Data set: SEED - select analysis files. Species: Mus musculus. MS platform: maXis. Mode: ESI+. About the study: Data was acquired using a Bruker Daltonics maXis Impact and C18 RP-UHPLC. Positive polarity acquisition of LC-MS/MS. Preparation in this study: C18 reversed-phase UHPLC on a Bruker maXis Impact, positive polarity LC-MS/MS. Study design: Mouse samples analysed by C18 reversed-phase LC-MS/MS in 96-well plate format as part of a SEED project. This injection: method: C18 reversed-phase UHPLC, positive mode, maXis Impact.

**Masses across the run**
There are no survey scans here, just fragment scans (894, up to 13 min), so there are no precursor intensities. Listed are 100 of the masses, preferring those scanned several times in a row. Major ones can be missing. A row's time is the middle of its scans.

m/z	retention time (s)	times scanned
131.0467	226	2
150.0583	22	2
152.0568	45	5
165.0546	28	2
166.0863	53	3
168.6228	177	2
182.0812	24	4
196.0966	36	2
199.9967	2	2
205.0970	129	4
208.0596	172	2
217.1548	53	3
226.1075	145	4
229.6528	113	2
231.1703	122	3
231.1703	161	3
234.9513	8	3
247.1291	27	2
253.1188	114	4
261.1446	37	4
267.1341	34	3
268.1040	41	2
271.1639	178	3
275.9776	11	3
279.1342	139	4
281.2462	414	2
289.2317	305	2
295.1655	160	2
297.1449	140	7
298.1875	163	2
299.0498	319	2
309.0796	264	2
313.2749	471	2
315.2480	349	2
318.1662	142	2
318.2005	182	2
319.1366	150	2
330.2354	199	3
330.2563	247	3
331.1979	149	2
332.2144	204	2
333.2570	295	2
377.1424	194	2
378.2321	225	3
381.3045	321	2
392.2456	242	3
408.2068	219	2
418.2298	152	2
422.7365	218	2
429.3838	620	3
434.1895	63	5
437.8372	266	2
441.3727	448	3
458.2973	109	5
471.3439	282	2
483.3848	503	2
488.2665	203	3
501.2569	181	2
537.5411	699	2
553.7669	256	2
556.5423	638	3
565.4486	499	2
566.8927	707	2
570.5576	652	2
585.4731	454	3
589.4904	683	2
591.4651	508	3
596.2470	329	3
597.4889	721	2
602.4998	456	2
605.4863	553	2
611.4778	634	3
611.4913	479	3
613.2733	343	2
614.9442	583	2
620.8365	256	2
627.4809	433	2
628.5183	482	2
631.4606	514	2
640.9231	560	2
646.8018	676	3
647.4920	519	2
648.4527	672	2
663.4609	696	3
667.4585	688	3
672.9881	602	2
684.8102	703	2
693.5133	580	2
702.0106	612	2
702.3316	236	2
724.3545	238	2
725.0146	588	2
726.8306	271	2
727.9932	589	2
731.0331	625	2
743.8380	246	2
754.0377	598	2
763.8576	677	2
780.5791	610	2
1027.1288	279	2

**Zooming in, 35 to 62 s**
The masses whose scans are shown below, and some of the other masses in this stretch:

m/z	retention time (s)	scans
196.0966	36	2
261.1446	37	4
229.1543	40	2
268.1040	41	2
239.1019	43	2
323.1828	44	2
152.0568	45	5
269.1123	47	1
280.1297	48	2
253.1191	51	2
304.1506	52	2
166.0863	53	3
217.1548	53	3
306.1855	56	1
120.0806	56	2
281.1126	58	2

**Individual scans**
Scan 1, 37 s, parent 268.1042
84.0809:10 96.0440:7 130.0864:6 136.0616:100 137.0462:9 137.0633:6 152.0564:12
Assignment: [M+H]+ of C10H13N5O4, probably Adenosine, Nc1ncnc2c1ncn2C1OC(CO)C(O)C1O. Class: Purine nucleosides.
Possible structures for C10H13N5O4 [M+H]+ (probability): Adenosine, Nc1ncnc2c1ncn2C1OC(CO)C(O)C1O 0.76; something else 0.24
Peak assignments: 84.0809 C5H10N+; 96.0440 C5H6NO+; 130.0864 C6H12NO2+; 136.0616 C5H6N5+ protonated adenine; 137.0462 C5H5N4O+; 152.0564 C5H6N5O+

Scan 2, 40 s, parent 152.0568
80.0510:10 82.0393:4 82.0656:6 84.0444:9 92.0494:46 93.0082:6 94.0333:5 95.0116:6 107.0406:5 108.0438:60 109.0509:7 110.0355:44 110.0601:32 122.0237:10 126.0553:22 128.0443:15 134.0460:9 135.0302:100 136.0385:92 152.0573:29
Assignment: The ion is C5H6N5O+.
Peak assignments: 82.0393 C3H4N3+; 93.0082 C4HN2O+; 109.0509 C4H5N4+; 110.0355 C4H4N3O+; 134.0460 C5H4N5+; 135.0302 C5H3N4O+; 152.0573 precursor

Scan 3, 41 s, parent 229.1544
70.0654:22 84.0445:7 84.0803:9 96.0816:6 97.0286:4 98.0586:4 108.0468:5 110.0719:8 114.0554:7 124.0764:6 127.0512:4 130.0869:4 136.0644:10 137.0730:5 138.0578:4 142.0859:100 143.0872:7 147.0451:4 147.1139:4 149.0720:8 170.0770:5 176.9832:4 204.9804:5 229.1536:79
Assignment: Tentatively Tmap, CC(C(=O)N1CCCC1C(=O)[O-])[N+](C)(C)C (C11H21N2O3, [M]+).
Possible structures for C11H20N2O3 [M]+ (probability): Tmap, CC(C(=O)N1CCCC1C(=O)[O-])[N+](C)(C)C 0.56; something else 0.44
Peak assignments: 70.0654 C4H8N+; 84.0445 C4H6NO+; 84.0803 C5H10N+; 96.0816 C6H10N+; 97.0286 C5H5O2+; 98.0586 C5H8NO+; 114.0554 C5H8NO2+; 124.0764 C7H10NO+; 127.0512 C5H7N2O2+; 130.0869 C6H12NO2+; 142.0859 C7H12NO2+; 229.1536 precursor

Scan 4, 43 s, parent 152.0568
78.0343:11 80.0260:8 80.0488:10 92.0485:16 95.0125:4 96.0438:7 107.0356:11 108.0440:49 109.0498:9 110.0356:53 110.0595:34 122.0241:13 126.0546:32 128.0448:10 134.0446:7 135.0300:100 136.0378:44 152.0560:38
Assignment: The ion is C5H6N5O+. This scan alone may not settle the call.
Peak assignments: 107.0356 C4H3N4+; 110.0356 C4H4N3O+; 134.0446 C5H4N5+; 135.0300 C5H3N4O+; 152.0560 precursor

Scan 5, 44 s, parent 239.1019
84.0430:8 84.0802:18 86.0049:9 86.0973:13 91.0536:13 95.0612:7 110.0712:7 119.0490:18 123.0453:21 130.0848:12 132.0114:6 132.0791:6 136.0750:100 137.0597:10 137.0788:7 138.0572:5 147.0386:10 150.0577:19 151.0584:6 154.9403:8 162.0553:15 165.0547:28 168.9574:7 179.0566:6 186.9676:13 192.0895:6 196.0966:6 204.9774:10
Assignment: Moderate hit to Gly-Tyr, NCC(=O)NC(Cc1ccc(O)cc1)C(=O)O; C11H14N2O4 as [M+H]+. The formula is firmer than the structure. Belongs to Carboxylic acids and derivatives.
Peak assignments: 84.0430 C4H6NO+; 84.0802 C5H10N+; 91.0536 C7H7+; 119.0490 C8H7O+; 130.0848 C6H12NO2+; 136.0750 C8H10NO+; 147.0386 C4H7N2O4+; 162.0553 C9H8NO2+; 165.0547 C9H9O3+

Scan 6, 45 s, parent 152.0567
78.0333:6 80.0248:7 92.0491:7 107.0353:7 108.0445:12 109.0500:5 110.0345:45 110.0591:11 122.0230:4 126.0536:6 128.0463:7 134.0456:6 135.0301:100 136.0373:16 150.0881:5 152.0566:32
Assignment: The ion is C5H6N5O+.
Peak assignments: 80.0248 C3H2N3+; 107.0353 C4H3N4+; 110.0345 C4H4N3O+; 134.0456 C5H4N5+; 135.0301 C5H3N4O+; 152.0566 precursor

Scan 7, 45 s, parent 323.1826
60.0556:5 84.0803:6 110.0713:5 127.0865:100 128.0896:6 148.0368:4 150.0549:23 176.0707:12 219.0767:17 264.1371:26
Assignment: Best ion formula, uncertain: C14H23N6O3+.
Peak assignments: 84.0803 C5H10N+; 110.0713 C5H8N3+; 127.0865 C6H11N2O+; 150.0549 C8H8NO2+; 176.0707 C10H10NO2+; 219.0767 C11H11N2O3+

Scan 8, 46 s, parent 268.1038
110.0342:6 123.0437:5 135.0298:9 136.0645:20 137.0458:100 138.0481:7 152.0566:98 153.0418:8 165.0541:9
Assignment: Tentatively Adenosine, Nc1ncnc2c1ncn2C1OC(CO)C(O)C1O (C10H13N5O4, [M+H]+).
Possible structures for C10H13N5O4 [M+H]+ (probability): Adenosine, Nc1ncnc2c1ncn2C1OC(CO)C(O)C1O 0.62; 2'-Deoxyguanosine, N=c1nc(O)c2ncn(C3CC(O)C(CO)O3)c2[nH]1 0.03; something else 0.35
Peak assignments: 110.0342 C4H4N3O+; 123.0437 C7H7O2+; 135.0298 C5H3N4O+; 137.0458 C5H5N4O+; 152.0566 C5H6N5O+

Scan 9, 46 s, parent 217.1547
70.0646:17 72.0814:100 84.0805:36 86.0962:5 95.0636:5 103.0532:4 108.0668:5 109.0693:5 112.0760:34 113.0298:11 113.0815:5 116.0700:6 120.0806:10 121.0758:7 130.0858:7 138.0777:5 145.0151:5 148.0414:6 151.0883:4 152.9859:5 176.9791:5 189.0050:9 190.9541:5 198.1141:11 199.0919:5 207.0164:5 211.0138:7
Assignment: C10H21N2O3+; most likely C10H20N2O3 as [M+H]+. No structure assigned. Class: Carboxylic acids and derivatives.
Possible structures for C10H20N2O3 [M+H]+ (probability): Valylvaline, CC(C)C(N)C(=O)NC(C(=O)O)C(C)C 0.16; something else 0.84
Peak assignments: 70.0646 C4H8N+; 72.0814 C4H10N+; 84.0805 C5H10N+; 86.0962 C5H12N+; 103.0532 C8H7+; 112.0760 C6H10NO+; 116.0700 C5H10NO2+; 120.0806 C8H10N+; 121.0758 C7H9N2+; 130.0858 C6H12NO2+

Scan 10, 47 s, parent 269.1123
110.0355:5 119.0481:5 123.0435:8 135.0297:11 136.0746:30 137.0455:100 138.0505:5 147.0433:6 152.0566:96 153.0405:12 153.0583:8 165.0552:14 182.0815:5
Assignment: Ranked ion formulas (unconfirmed): C12H17N2O5+ 0.89. If right, neutral C12H16N2O5, [M+H]+. If C12H17N2O5+: peaks explained: 182.0815 C9H12NO3+, 165.0552 C9H9O3+, 147.0433 C9H7O2+, 136.0746 C8H10NO+, 135.0297 C4H7O5+, 123.0435 C7H7O2+, 119.0481 C8H7O+.

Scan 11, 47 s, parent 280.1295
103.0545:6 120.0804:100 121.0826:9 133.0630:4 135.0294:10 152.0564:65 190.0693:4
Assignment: [M+H]+ of C13H17N3O4; a weak lead is Phe-Asn, NC(=O)CC(NC(=O)C(N)Cc1ccccc1)C(=O)O or something close to it.
Peak assignments: 103.0545 C8H7+; 120.0804 C8H10N+

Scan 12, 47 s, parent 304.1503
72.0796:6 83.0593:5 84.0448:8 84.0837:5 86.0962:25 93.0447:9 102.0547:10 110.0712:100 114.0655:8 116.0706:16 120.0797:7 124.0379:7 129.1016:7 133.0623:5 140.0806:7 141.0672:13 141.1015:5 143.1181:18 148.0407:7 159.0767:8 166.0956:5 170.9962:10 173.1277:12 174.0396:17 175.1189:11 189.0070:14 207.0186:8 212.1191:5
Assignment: C12H22N3O6+; most likely C12H21N3O6 as [M+H]+. No structure assigned. This scan alone may not settle the call.
Possible structures for C12H21N3O6 [M+H]+ (probability): Gly-Glu-Val, CC(C)C(NC(=O)C(CCC(=O)O)NC(=O)CN)C(=O)O 0.17; something else 0.83
Peak assignments: 72.0796 C4H10N+; 83.0593 C4H7N2+; 84.0448 C4H6NO+; 86.0962 C5H12N+; 93.0447 C5H5N2+; 102.0547 C4H8NO2+; 110.0712 C5H8N3+; 114.0655 C4H8N3O+; 116.0706 C5H10NO2+; 120.0797 C8H10N+; 124.0379 C6H6NO2+; 129.1016 C6H13N2O+; 140.0806 C6H10N3O+; 141.1015 C7H13N2O+; 143.1181 C7H15N2O+; 159.0767 C6H11N2O3+; 166.0956 C8H12N3O+; 173.1277 C8H17N2O2+; 174.0396 C6H8NO5+

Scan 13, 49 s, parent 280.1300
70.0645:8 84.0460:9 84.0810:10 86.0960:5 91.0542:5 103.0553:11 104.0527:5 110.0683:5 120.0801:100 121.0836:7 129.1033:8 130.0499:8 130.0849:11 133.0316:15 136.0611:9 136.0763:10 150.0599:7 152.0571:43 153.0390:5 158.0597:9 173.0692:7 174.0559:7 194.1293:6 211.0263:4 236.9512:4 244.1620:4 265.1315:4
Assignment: [M+H]+ of C13H17N3O4; a weak lead is Phe-Asn, NC(=O)CC(NC(=O)C(N)Cc1ccccc1)C(=O)O or something close to it. This scan alone may not settle the call.
Peak assignments: 70.0645 C4H8N+; 84.0810 C5H10N+; 86.0960 C5H12N+; 91.0542 C7H7+; 120.0801 C8H10N+; 130.0499 C5H8NO3+; 130.0849 C6H12NO2+; 136.0611 C4H10NO4+; 136.0763 C8H10NO+; 158.0597 C10H8NO+; 173.0692 C10H9N2O+; 174.0559 C10H8NO2+; 194.1293 C10H16N3O+

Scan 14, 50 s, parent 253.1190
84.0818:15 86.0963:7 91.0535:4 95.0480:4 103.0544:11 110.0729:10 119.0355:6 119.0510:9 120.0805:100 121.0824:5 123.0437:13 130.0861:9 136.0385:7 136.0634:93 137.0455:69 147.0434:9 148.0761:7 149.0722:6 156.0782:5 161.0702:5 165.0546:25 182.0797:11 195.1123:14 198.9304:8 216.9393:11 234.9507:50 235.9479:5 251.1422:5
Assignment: The ion is C12H17N2O4+.
Possible structures for C12H16N2O4 [M+H]+ (probability): H-Phe-Ser-OH, NC(Cc1ccccc1)C(=O)NC(CO)C(=O)O 0.10; CC(N)C(=O)NC(Cc1ccc(O)cc1)C(=O)O 0.03; something else 0.87
Peak assignments: 84.0818 C5H10N+; 86.0963 C5H12N+; 91.0535 C7H7+; 95.0480 C6H7O+; 103.0544 C8H7+; 120.0805 C8H10N+; 123.0437 C7H7O2+; 130.0861 C6H12NO2+; 136.0385 C7H6NO2+; 147.0434 C9H7O2+; 148.0761 C9H10NO+; 161.0702 C9H9N2O+; 165.0546 C9H9O3+; 182.0797 C9H12NO3+; 195.1123 C10H15N2O2+

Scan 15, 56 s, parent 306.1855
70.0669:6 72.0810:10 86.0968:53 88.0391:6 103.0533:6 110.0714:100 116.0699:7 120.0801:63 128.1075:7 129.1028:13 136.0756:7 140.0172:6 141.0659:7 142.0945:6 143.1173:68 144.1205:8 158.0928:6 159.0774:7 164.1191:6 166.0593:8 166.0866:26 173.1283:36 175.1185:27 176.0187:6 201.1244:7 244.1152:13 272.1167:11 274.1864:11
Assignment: Small ions: 129.1028 C6H13N2O+, 128.1075 C7H14NO+, 120.0801 C8H10N+, 116.0699 C5H10NO2+, 88.0391 C3H6NO2+, 86.0968 C5H12N+, 72.0810 C4H10N+.

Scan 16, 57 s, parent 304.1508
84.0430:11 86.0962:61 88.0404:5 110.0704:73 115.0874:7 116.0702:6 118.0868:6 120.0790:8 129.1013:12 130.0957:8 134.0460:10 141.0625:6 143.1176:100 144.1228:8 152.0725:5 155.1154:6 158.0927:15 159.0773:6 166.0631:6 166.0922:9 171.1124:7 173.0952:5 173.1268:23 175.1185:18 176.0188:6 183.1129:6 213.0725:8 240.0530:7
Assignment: Neutral losses: C6H10O4 to 158.0927. Small ions: 130.0957 C5H12N3O+, 118.0868 C5H12NO2+, 116.0702 C5H10NO2+, 115.0874 C5H11N2O+, 86.0962 C5H12N+. Ranked ion formulas (unconfirmed): C12H22N3O6+ 0.16.

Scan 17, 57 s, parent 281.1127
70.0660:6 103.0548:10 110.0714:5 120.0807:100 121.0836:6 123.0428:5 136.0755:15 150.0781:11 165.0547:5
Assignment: C13H17N2O5+; most likely C13H16N2O5 as [M+H]+. No structure assigned.
Possible structures for C13H16N2O5 [M+H]+ (probability): H-phe-asp-oh, NC(Cc1ccccc1)C(=O)NC(CC(=O)O)C(=O)O 0.46; something else 0.54
Peak assignments: 70.0660 C4H8N+; 103.0548 C8H7+; 120.0807 C8H10N+; 123.0428 C7H7O2+; 136.0755 C8H10NO+; 165.0547 C9H9O3+

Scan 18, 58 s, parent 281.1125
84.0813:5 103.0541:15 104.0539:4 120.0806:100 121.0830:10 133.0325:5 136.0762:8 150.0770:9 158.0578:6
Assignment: C13H17N2O5+; most likely C13H16N2O5 as [M+H]+. No structure assigned. Class: Carboxylic acids and derivatives.
Possible structures for C13H16N2O5 [M+H]+ (probability): H-phe-asp-oh, NC(Cc1ccccc1)C(=O)NC(CC(=O)O)C(=O)O 0.46; something else 0.54
Peak assignments: 84.0813 C5H10N+; 103.0541 C8H7+; 120.0806 C8H10N+; 136.0762 C8H10NO+; 150.0770 C5H12NO4+

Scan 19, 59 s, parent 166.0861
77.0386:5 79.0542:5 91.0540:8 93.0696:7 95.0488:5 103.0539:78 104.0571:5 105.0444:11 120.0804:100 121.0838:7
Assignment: C9H11NO2, seen as [M+H]+. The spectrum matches Phenylalanine, NC(Cc1ccccc1)C(=O)O (MSI level 2). No standard was run, so an isomer is possible. (Organic acids and derivatives / Carboxylic acids and derivatives).
Peak assignments: 79.0542 C6H7+ from *c1ccccc1; 91.0540 C7H7+ benzyl/tropylium; 93.0696 C7H9+ from *Cc1ccccc1; 95.0488 C6H7O+; 103.0539 C8H7+; 120.0804 C8H10N+ phenylalanine immonium

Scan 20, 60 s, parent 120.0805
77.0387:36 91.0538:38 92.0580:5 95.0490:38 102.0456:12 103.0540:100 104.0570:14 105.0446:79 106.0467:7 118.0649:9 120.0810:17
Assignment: The ion is C8H10N+.
Peak assignments: 77.0387 C6H5+; 91.0538 C7H7+; 103.0540 C8H7+; 120.0810 precursor

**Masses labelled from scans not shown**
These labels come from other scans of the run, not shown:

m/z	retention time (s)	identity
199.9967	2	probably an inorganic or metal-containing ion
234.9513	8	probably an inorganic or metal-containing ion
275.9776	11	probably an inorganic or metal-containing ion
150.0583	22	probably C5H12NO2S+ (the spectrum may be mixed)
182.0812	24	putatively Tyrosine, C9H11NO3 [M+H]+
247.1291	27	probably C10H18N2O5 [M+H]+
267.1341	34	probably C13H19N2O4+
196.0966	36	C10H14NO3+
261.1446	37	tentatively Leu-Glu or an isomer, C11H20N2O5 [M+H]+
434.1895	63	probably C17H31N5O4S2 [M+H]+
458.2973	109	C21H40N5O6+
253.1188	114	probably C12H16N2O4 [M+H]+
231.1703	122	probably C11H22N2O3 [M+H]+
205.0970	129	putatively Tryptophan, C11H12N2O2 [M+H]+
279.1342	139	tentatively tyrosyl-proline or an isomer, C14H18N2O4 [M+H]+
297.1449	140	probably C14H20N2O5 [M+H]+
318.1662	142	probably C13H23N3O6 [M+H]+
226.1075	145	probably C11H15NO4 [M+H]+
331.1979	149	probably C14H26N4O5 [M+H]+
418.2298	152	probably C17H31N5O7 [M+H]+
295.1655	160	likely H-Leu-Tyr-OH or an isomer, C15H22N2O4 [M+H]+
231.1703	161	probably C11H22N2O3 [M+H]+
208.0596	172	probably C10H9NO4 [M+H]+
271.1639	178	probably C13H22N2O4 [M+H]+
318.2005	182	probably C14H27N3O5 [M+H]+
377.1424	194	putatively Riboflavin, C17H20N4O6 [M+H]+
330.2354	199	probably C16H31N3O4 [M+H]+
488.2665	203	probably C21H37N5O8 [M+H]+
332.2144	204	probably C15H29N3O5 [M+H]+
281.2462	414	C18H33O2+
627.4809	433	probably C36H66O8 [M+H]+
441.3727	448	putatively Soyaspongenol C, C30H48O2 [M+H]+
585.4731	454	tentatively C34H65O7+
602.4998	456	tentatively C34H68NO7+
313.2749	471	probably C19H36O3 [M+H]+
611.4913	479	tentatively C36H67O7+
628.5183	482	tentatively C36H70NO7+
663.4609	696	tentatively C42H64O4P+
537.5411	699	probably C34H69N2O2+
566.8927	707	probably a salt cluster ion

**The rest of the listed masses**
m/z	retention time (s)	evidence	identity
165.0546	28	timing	probably [M+H-NH3]+ of the molecule that gives 182.0812 (putatively Tyrosine)
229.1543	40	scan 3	tentatively Tmap, C11H21N2O3 [M]+
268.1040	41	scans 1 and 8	likely Adenosine, C10H13N5O4 [M+H]+
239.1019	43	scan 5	tentatively Gly-Tyr or an isomer, C11H14N2O4 [M+H]+
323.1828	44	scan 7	tentatively C14H23N6O3+
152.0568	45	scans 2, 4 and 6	C5H6N5O+
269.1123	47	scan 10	unknown
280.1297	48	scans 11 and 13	tentatively Phe-Asn or an isomer, C13H17N3O4 [M+H]+
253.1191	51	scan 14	C12H17N2O4+
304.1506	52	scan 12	probably C12H21N3O6 [M+H]+
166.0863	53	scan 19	putatively Phenylalanine, C9H11NO2 [M+H]+
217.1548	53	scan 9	probably C10H20N2O3 [M+H]+
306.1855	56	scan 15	unknown
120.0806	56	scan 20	C8H10N+
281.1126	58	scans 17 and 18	probably C13H16N2O5 [M+H]+
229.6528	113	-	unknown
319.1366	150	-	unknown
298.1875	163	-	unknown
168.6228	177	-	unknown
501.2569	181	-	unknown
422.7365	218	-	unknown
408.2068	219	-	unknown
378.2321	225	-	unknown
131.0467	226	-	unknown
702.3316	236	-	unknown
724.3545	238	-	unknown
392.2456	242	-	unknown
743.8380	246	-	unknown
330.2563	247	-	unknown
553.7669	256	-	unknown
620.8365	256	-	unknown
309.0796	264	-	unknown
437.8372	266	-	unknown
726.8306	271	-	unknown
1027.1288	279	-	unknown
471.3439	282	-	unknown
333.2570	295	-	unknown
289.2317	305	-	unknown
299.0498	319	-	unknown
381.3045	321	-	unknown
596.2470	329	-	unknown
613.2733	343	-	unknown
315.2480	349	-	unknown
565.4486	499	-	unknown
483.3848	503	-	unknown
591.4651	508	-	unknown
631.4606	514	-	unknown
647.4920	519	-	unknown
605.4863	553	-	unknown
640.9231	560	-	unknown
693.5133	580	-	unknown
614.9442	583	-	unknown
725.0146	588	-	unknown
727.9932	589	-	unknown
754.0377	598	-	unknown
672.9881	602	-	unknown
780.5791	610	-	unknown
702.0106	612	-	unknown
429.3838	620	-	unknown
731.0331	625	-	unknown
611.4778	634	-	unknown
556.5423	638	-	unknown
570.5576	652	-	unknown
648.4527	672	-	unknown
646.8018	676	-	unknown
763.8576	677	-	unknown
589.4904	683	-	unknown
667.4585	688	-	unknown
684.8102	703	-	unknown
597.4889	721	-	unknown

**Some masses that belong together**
- At 24 s, 2 masses probably come from one molecule, putatively Tyrosine (C9H11NO3): 182.0812 [M+H]+ and 165.0546 [M+H-NH3]+.